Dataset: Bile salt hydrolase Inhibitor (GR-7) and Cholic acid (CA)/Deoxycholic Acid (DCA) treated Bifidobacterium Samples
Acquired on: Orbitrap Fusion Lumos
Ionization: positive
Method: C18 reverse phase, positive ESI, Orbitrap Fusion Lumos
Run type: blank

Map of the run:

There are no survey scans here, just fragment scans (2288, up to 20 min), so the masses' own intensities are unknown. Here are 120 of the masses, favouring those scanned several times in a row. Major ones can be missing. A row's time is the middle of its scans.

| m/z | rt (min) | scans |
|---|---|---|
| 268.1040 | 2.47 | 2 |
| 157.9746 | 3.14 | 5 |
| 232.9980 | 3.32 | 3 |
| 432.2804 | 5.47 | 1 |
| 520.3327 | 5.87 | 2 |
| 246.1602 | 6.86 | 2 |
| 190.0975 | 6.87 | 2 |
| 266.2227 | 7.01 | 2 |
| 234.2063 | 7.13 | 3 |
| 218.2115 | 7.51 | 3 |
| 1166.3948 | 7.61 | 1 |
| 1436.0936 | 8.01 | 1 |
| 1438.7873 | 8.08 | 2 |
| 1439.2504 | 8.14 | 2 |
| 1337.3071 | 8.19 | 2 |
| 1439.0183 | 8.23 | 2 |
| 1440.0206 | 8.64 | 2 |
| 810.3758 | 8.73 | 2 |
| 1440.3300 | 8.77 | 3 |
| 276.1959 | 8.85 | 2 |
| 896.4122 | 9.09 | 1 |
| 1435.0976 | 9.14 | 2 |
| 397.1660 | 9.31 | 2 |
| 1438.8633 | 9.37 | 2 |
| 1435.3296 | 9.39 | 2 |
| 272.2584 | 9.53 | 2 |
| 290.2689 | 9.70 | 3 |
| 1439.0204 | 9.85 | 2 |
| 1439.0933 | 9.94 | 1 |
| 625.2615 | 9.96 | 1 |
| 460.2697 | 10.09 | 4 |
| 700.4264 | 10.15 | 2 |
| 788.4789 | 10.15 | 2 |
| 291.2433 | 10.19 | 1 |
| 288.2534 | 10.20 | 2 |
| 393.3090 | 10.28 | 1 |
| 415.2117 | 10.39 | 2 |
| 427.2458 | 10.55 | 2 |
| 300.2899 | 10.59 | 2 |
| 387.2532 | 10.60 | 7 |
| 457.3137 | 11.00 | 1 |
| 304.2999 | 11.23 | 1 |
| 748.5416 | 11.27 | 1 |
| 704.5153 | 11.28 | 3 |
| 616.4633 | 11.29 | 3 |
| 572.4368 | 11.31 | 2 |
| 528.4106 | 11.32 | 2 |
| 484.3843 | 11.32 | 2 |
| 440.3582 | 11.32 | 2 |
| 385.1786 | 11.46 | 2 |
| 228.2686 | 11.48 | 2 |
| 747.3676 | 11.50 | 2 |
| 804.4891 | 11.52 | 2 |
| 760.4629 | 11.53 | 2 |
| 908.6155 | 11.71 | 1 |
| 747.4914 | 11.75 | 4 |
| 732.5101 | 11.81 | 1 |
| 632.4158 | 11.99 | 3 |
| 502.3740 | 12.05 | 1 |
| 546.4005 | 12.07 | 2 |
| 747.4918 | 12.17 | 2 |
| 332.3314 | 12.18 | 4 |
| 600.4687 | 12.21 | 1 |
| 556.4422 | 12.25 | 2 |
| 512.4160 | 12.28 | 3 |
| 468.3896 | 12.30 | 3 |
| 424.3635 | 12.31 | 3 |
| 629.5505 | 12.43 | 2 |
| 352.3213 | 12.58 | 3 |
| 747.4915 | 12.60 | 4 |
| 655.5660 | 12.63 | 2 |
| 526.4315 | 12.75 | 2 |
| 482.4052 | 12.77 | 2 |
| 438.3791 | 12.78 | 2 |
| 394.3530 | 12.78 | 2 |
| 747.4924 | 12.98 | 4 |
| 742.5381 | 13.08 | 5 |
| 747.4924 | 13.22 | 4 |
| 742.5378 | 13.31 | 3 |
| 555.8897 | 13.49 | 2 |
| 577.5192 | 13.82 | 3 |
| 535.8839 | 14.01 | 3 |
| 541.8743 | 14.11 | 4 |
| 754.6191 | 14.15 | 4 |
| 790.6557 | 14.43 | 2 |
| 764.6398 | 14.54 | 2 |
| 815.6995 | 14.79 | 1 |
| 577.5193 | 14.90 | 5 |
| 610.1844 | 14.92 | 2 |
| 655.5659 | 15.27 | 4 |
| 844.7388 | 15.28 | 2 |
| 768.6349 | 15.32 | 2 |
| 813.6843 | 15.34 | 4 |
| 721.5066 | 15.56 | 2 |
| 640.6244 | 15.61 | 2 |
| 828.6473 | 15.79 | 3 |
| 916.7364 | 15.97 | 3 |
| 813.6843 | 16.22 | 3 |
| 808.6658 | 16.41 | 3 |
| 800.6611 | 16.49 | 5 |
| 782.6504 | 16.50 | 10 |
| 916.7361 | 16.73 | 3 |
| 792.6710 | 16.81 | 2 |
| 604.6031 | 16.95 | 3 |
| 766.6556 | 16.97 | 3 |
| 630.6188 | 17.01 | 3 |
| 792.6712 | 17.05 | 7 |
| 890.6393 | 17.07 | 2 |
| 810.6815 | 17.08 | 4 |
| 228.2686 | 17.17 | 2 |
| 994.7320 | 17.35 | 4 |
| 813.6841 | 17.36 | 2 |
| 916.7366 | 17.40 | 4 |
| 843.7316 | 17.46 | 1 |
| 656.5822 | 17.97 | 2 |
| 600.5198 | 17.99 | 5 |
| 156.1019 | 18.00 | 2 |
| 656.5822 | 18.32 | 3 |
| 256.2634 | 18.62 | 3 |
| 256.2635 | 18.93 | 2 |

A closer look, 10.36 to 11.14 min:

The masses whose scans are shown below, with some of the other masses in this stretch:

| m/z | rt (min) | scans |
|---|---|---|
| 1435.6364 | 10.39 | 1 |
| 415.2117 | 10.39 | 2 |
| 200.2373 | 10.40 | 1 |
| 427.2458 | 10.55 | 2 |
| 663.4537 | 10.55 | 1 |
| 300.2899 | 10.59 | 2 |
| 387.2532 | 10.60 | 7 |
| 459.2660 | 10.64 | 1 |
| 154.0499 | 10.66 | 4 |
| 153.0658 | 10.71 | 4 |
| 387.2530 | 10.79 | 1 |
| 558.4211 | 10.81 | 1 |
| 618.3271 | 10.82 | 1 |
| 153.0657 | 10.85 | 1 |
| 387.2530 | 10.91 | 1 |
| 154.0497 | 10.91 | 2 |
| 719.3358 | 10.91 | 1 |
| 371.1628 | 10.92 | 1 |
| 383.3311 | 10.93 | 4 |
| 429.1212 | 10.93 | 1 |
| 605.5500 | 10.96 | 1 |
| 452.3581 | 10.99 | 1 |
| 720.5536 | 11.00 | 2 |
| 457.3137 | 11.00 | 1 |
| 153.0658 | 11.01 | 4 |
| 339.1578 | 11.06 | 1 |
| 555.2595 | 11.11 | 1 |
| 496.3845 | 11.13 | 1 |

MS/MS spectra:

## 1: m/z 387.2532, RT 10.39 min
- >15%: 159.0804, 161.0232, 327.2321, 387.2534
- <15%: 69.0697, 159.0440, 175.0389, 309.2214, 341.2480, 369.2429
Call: The ion is C24H35O4+.

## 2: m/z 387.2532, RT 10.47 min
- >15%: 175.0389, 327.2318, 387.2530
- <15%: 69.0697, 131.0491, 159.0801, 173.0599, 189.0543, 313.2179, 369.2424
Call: The ion is C24H35O4+.

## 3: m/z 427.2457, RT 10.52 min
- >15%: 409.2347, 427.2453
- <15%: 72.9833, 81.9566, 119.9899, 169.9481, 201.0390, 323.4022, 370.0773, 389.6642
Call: The ion is C24H36NaO5+. Another ion of the same compound would help confirm this.

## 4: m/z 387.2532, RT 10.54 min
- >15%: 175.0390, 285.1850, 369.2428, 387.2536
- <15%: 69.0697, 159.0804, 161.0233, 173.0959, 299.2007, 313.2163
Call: The ion is C24H35O4+.

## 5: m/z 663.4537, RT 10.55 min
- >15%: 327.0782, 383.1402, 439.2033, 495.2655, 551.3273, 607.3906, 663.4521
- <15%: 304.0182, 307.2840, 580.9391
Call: [M+H]+ of C42H63O4P; a weak lead is Tris(2,4-di-tert-butylphenyl)phosphate, CC(C)(C)c1ccc(OP(=O)(Oc2ccc(C(C)(C)C)cc2C(C)(C)C)Oc2ccc(C(C)(C)C)cc2C(C)(C)C)c(C(C)(C)C)c1 or something close to it.
Ranked candidates for C42H63O4P [M+H]+: Tris(2,4-di-tert-butylphenyl)phosphate, CC(C)(C)c1ccc(OP(=O)(Oc2ccc(C(C)(C)C)cc2C(C)(C)C)Oc2ccc(C(C)(C)C)cc2C(C)(C)C)c(C(C)(C)C)c1 37% | tris(3,5-ditert-butylphenyl) phosphate, CC(C)(C)c1cc(OP(=O)(Oc2cc(C(C)(C)C)cc(C(C)(C)C)c2)Oc2cc(C(C)(C)C)cc(C(C)(C)C)c2)cc(C(C)(C)C)c1 4% | none of these 59%

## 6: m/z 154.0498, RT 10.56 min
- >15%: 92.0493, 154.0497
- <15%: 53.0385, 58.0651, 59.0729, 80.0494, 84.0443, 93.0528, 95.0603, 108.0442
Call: C7H8NO3+; most likely C7H7NO3 as [M+H]+. No structure assigned.

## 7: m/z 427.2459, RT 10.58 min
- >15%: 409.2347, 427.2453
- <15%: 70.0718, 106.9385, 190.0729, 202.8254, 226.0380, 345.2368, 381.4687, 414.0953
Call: The ion is C24H36NaO5+. Another ion of the same compound would help confirm this.

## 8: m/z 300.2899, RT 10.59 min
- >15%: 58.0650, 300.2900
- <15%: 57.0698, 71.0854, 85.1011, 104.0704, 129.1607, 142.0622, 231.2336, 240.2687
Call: The ion is C18H38NO2+.
Ranked candidates: laurcetium, CCCCCCCCCCCC[N+](C)(C)CC(=O)OCC as [M]+ 6% | carboxymethyl-dimethyl-tetradecylazanium, CCCCCCCCCCCCCC[N+](C)(C)CC(=O)O as [M+H]+ 4% | none of these 90%

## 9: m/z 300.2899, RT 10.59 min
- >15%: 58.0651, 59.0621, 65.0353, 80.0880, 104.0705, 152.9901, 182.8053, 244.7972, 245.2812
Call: The ion is C18H38NO2+. Likely class: Carboxylic acids and derivatives.
Ranked candidates for C18H38NO2 [M]+: laurcetium, CCCCCCCCCCCC[N+](C)(C)CC(=O)OCC 20% | none of these 80%

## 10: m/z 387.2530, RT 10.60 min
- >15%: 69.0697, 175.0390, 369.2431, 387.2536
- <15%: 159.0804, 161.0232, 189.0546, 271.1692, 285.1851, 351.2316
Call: The ion is C24H35O4+.

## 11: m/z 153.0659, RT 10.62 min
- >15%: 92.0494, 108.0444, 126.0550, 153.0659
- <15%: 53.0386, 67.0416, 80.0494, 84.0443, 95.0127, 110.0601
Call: C7H8N2O2, [M+H]+: Cn1ccc(=O)c(C(=N)O)c1 or an isomer (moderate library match). The isomer N1-Methyl-2-pyridone-5-carboxamide (Cn1cc(C(=N)O)ccc1=O) fits about as well. Compound class: Organoheterocyclic compounds / Pyridines and derivatives.

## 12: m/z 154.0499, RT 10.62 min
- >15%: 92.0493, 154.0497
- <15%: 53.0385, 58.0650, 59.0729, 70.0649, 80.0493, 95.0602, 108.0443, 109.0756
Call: C7H8NO3+; most likely C7H7NO3 as [M+H]+. No structure assigned.

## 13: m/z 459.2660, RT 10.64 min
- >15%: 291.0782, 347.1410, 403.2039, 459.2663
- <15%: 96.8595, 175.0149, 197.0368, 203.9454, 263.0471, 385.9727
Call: Best ion formula, uncertain: C27H40O4P+.

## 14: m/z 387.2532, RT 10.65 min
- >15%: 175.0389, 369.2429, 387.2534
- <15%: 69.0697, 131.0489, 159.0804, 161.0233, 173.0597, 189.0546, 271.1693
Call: The ion is C24H35O4+.

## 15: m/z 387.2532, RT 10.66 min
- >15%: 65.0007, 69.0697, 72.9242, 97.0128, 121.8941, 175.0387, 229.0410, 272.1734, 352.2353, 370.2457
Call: The ion is C24H35O4+. This scan alone may not settle the call. Some main peaks are unassigned, so the spectrum may be mixed.

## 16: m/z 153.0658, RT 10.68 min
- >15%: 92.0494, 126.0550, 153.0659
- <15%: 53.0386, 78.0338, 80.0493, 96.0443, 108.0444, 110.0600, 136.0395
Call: Level 3: C7H8N2O2 | [M+H]+ | Cn1ccc(=O)c(C(=N)O)c1 or isomer. Class: Organoheterocyclic compounds > Pyridines and derivatives.

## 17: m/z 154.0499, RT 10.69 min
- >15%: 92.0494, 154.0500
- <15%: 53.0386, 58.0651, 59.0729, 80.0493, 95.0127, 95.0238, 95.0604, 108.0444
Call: C7H8NO3+; most likely C7H7NO3 as [M+H]+. No structure assigned.

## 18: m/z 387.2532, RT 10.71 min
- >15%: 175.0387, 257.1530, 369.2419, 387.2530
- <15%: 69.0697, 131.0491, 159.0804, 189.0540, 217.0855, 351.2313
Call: The ion is C24H35O4+.

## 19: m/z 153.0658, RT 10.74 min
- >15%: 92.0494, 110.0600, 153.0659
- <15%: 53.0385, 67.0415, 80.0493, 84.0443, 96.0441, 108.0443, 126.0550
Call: [M+H]+ of C7H8N2O2: N1-Methyl-2-pyridone-5-carboxamide, Cn1cc(C(N)=O)ccc1=O, or an isomer much like it. Likely class: Pyridines and derivatives.
Ranked candidates for C7H8N2O2 [M+H]+: N1-Methyl-2-pyridone-5-carboxamide, Cn1cc(C(N)=O)ccc1=O 48% | none of these 52%

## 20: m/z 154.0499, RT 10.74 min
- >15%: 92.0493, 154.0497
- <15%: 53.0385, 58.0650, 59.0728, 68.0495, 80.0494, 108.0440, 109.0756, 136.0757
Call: C7H8NO3+; most likely C7H7NO3 as [M+H]+. No structure assigned.

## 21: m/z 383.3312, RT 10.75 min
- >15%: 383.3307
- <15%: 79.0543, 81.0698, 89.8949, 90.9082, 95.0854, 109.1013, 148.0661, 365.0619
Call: Best ion formula, uncertain: C27H43O+.
Ranked candidates for C27H42O [M+H]+: 3,5-cholestadien-7-one, CC(C)CCCC(C)C1CCC2C3C(=O)C=C4C=CCCC4(C)C3CCC12C 42% | none of these 58%

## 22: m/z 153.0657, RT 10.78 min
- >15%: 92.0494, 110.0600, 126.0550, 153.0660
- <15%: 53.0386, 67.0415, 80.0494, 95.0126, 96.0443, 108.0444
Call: Likely N1-Methyl-4-pyridone-3-carboxamide, Cn1ccc(=O)c(C(N)=O)c1 (C7H8N2O2, [M+H]+). Likely class: Pyridines and derivatives.
Ranked candidates for C7H8N2O2 [M+H]+: N1-Methyl-4-pyridone-3-carboxamide, Cn1ccc(=O)c(C(N)=O)c1 77% | N1-Methyl-2-pyridone-5-carboxamide, Cn1cc(C(N)=O)ccc1=O 19% | none of these 4%

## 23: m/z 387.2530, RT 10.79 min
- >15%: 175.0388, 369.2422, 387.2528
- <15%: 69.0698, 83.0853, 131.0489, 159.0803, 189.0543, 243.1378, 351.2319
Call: The ion is C24H35O4+.

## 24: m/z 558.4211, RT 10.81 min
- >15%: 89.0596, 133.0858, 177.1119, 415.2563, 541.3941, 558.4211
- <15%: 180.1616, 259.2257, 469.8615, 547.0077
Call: [M+NH4]+ of C27H56O10; best candidate, uncertain: CCCCCCCCCOCCOCCOCCOCCOCCOCCOCCOCCOCCO. Likely class: Organooxygen compounds.
Ranked candidates for C27H56O10 [M+NH4]+: CCCCCCCCCOCCOCCOCCOCCOCCOCCOCCOCCOCCO 50% | none of these 50%

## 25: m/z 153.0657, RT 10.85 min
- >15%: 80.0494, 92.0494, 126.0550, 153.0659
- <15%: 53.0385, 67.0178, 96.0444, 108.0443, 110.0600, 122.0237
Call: Level 3: C7H8N2O2 | [M+H]+ | N=C(O)c1cn(C)ccc1=O or isomer. Compound class: Organoheterocyclic compounds / Pyridines and derivatives.

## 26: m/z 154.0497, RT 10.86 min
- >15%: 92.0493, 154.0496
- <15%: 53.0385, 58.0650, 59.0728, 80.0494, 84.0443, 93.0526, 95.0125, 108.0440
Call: C7H8NO3+; most likely C7H7NO3 as [M+H]+. No structure assigned.

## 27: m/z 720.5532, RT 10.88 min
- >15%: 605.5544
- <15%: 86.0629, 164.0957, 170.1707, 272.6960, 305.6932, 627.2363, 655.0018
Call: Best ion formula, uncertain: C39H79NO8P+.

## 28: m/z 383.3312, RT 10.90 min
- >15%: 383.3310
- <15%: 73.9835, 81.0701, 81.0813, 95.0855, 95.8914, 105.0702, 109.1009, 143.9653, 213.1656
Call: Best ion formula, uncertain: C27H43O+.

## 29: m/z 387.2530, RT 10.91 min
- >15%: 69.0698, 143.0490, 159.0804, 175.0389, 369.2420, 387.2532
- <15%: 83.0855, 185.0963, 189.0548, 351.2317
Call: The ion is C24H35O4+.

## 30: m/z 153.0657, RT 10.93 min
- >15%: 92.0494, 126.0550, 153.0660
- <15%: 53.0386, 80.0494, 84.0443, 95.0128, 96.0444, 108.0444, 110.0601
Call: [M+H]+ of C7H8N2O2; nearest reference C(=N)(O)c1cn(C)ccc1=O, or a close isomer.

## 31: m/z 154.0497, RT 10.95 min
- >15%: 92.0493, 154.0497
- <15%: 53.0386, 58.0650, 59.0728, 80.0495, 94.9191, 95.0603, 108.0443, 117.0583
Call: C7H8NO3+; most likely C7H7NO3 as [M+H]+. No structure assigned.

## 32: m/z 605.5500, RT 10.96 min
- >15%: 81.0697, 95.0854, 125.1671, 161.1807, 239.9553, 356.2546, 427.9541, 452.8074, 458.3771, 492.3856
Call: Best ion formula, uncertain: C39H73O4+.

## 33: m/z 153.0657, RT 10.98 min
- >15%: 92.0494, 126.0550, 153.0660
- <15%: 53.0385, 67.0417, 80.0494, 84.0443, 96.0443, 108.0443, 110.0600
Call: Level 3: C7H8N2O2 | [M+H]+ | Cn1ccc(=O)c(C(=N)O)c1 or isomer. Belongs to Organoheterocyclic compounds > Pyridines and derivatives.

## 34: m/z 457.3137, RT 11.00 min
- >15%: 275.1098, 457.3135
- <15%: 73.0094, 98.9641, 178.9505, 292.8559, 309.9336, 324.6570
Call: The ion is C23H46NaO7+. Another ion of the same compound would help confirm this.

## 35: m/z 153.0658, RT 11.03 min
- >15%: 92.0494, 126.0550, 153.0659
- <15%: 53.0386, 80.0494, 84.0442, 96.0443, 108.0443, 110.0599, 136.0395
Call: [M+H]+ of C7H8N2O2: N1-Methyl-2-pyridone-5-carboxamide, Cn1cc(C(N)=O)ccc1=O, or an isomer much like it. Likely class: Pyridines and derivatives.
Ranked candidates for C7H8N2O2 [M+H]+: N1-Methyl-2-pyridone-5-carboxamide, Cn1cc(C(N)=O)ccc1=O 47% | none of these 53%

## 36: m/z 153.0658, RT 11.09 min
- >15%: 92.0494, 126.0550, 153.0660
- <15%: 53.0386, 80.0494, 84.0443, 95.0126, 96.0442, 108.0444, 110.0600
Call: [M+H]+ of C7H8N2O2: N1-Methyl-2-pyridone-5-carboxamide, Cn1cc(C(N)=O)ccc1=O, or an isomer much like it. Likely class: Pyridines and derivatives.
Ranked candidates for C7H8N2O2 [M+H]+: N1-Methyl-2-pyridone-5-carboxamide, Cn1cc(C(N)=O)ccc1=O 48% | none of these 52%

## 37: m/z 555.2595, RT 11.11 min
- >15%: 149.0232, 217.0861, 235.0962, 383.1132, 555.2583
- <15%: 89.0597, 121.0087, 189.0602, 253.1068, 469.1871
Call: Best ion formula, uncertain: C31H39O9+. Another ion of the same compound would help confirm this.

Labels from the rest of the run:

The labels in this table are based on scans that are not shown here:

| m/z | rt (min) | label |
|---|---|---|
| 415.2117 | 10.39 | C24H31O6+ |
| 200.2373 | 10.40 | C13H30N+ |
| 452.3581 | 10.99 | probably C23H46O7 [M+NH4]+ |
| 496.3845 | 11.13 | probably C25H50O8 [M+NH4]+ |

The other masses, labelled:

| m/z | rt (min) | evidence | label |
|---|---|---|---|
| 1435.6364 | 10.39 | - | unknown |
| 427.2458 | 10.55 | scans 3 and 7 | probably C24H36NaO5+ |
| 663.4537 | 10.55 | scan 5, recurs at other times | tentatively Tris(2,4-di-tert-butylphenyl)phosphate or an isomer, C42H63O4P [M+H]+, usually a lab contaminant (perhaps background, or a peak's tail) |
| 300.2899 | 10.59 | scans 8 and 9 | C18H38NO2+ |
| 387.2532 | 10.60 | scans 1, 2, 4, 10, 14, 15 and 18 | C24H35O4+ |
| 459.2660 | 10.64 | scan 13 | tentatively C27H40O4P+ |
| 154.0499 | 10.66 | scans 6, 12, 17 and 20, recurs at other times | probably C7H7NO3 [M+H]+ (perhaps background, or a peak's tail) |
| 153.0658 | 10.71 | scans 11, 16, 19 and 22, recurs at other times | N1-Methyl-2-pyridone-5-carboxamide or an isomer, C7H8N2O2 [M+H]+ (perhaps background, or a peak's tail) |
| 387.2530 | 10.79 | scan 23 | C24H35O4+ |
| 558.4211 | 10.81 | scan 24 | tentatively CCCCCCCCCOCCOCCOCCOCCOCCOCCOCCOCCOCCO, C27H56O10 [M+NH4]+, usually a lab contaminant |
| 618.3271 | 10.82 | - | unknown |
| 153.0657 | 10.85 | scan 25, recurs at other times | tentatively Cn1ccc(=O)c(C(=N)O)c1 or an isomer, C7H8N2O2 [M+H]+ (perhaps background, or a peak's tail) |
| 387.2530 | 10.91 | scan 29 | C24H35O4+ |
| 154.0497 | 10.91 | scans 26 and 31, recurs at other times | probably C7H7NO3 [M+H]+ (perhaps background, or a peak's tail) |
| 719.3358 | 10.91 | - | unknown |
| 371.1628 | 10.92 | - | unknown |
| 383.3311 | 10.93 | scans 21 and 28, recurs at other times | tentatively C27H43O+ (perhaps background, or a peak's tail) |
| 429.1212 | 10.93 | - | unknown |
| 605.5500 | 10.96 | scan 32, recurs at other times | tentatively C39H73O4+ (perhaps background, or a peak's tail) |
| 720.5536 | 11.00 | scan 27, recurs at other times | tentatively C39H79NO8P+ (perhaps background, or a peak's tail) |
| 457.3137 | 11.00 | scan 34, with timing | probably [M+Na]+ of the molecule that gives 452.3581 (C23H46O7) |
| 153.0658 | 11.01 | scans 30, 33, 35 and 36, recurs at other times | N1-Methyl-2-pyridone-5-carboxamide or an isomer, C7H8N2O2 [M+H]+ (perhaps background, or a peak's tail) |
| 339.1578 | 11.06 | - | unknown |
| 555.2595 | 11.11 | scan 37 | tentatively C31H39O9+ |

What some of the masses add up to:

- At 10.99 min, 2 masses probably come from one molecule, C23H46O7: 452.3581 [M+NH4]+ and 457.3137 [M+Na]+.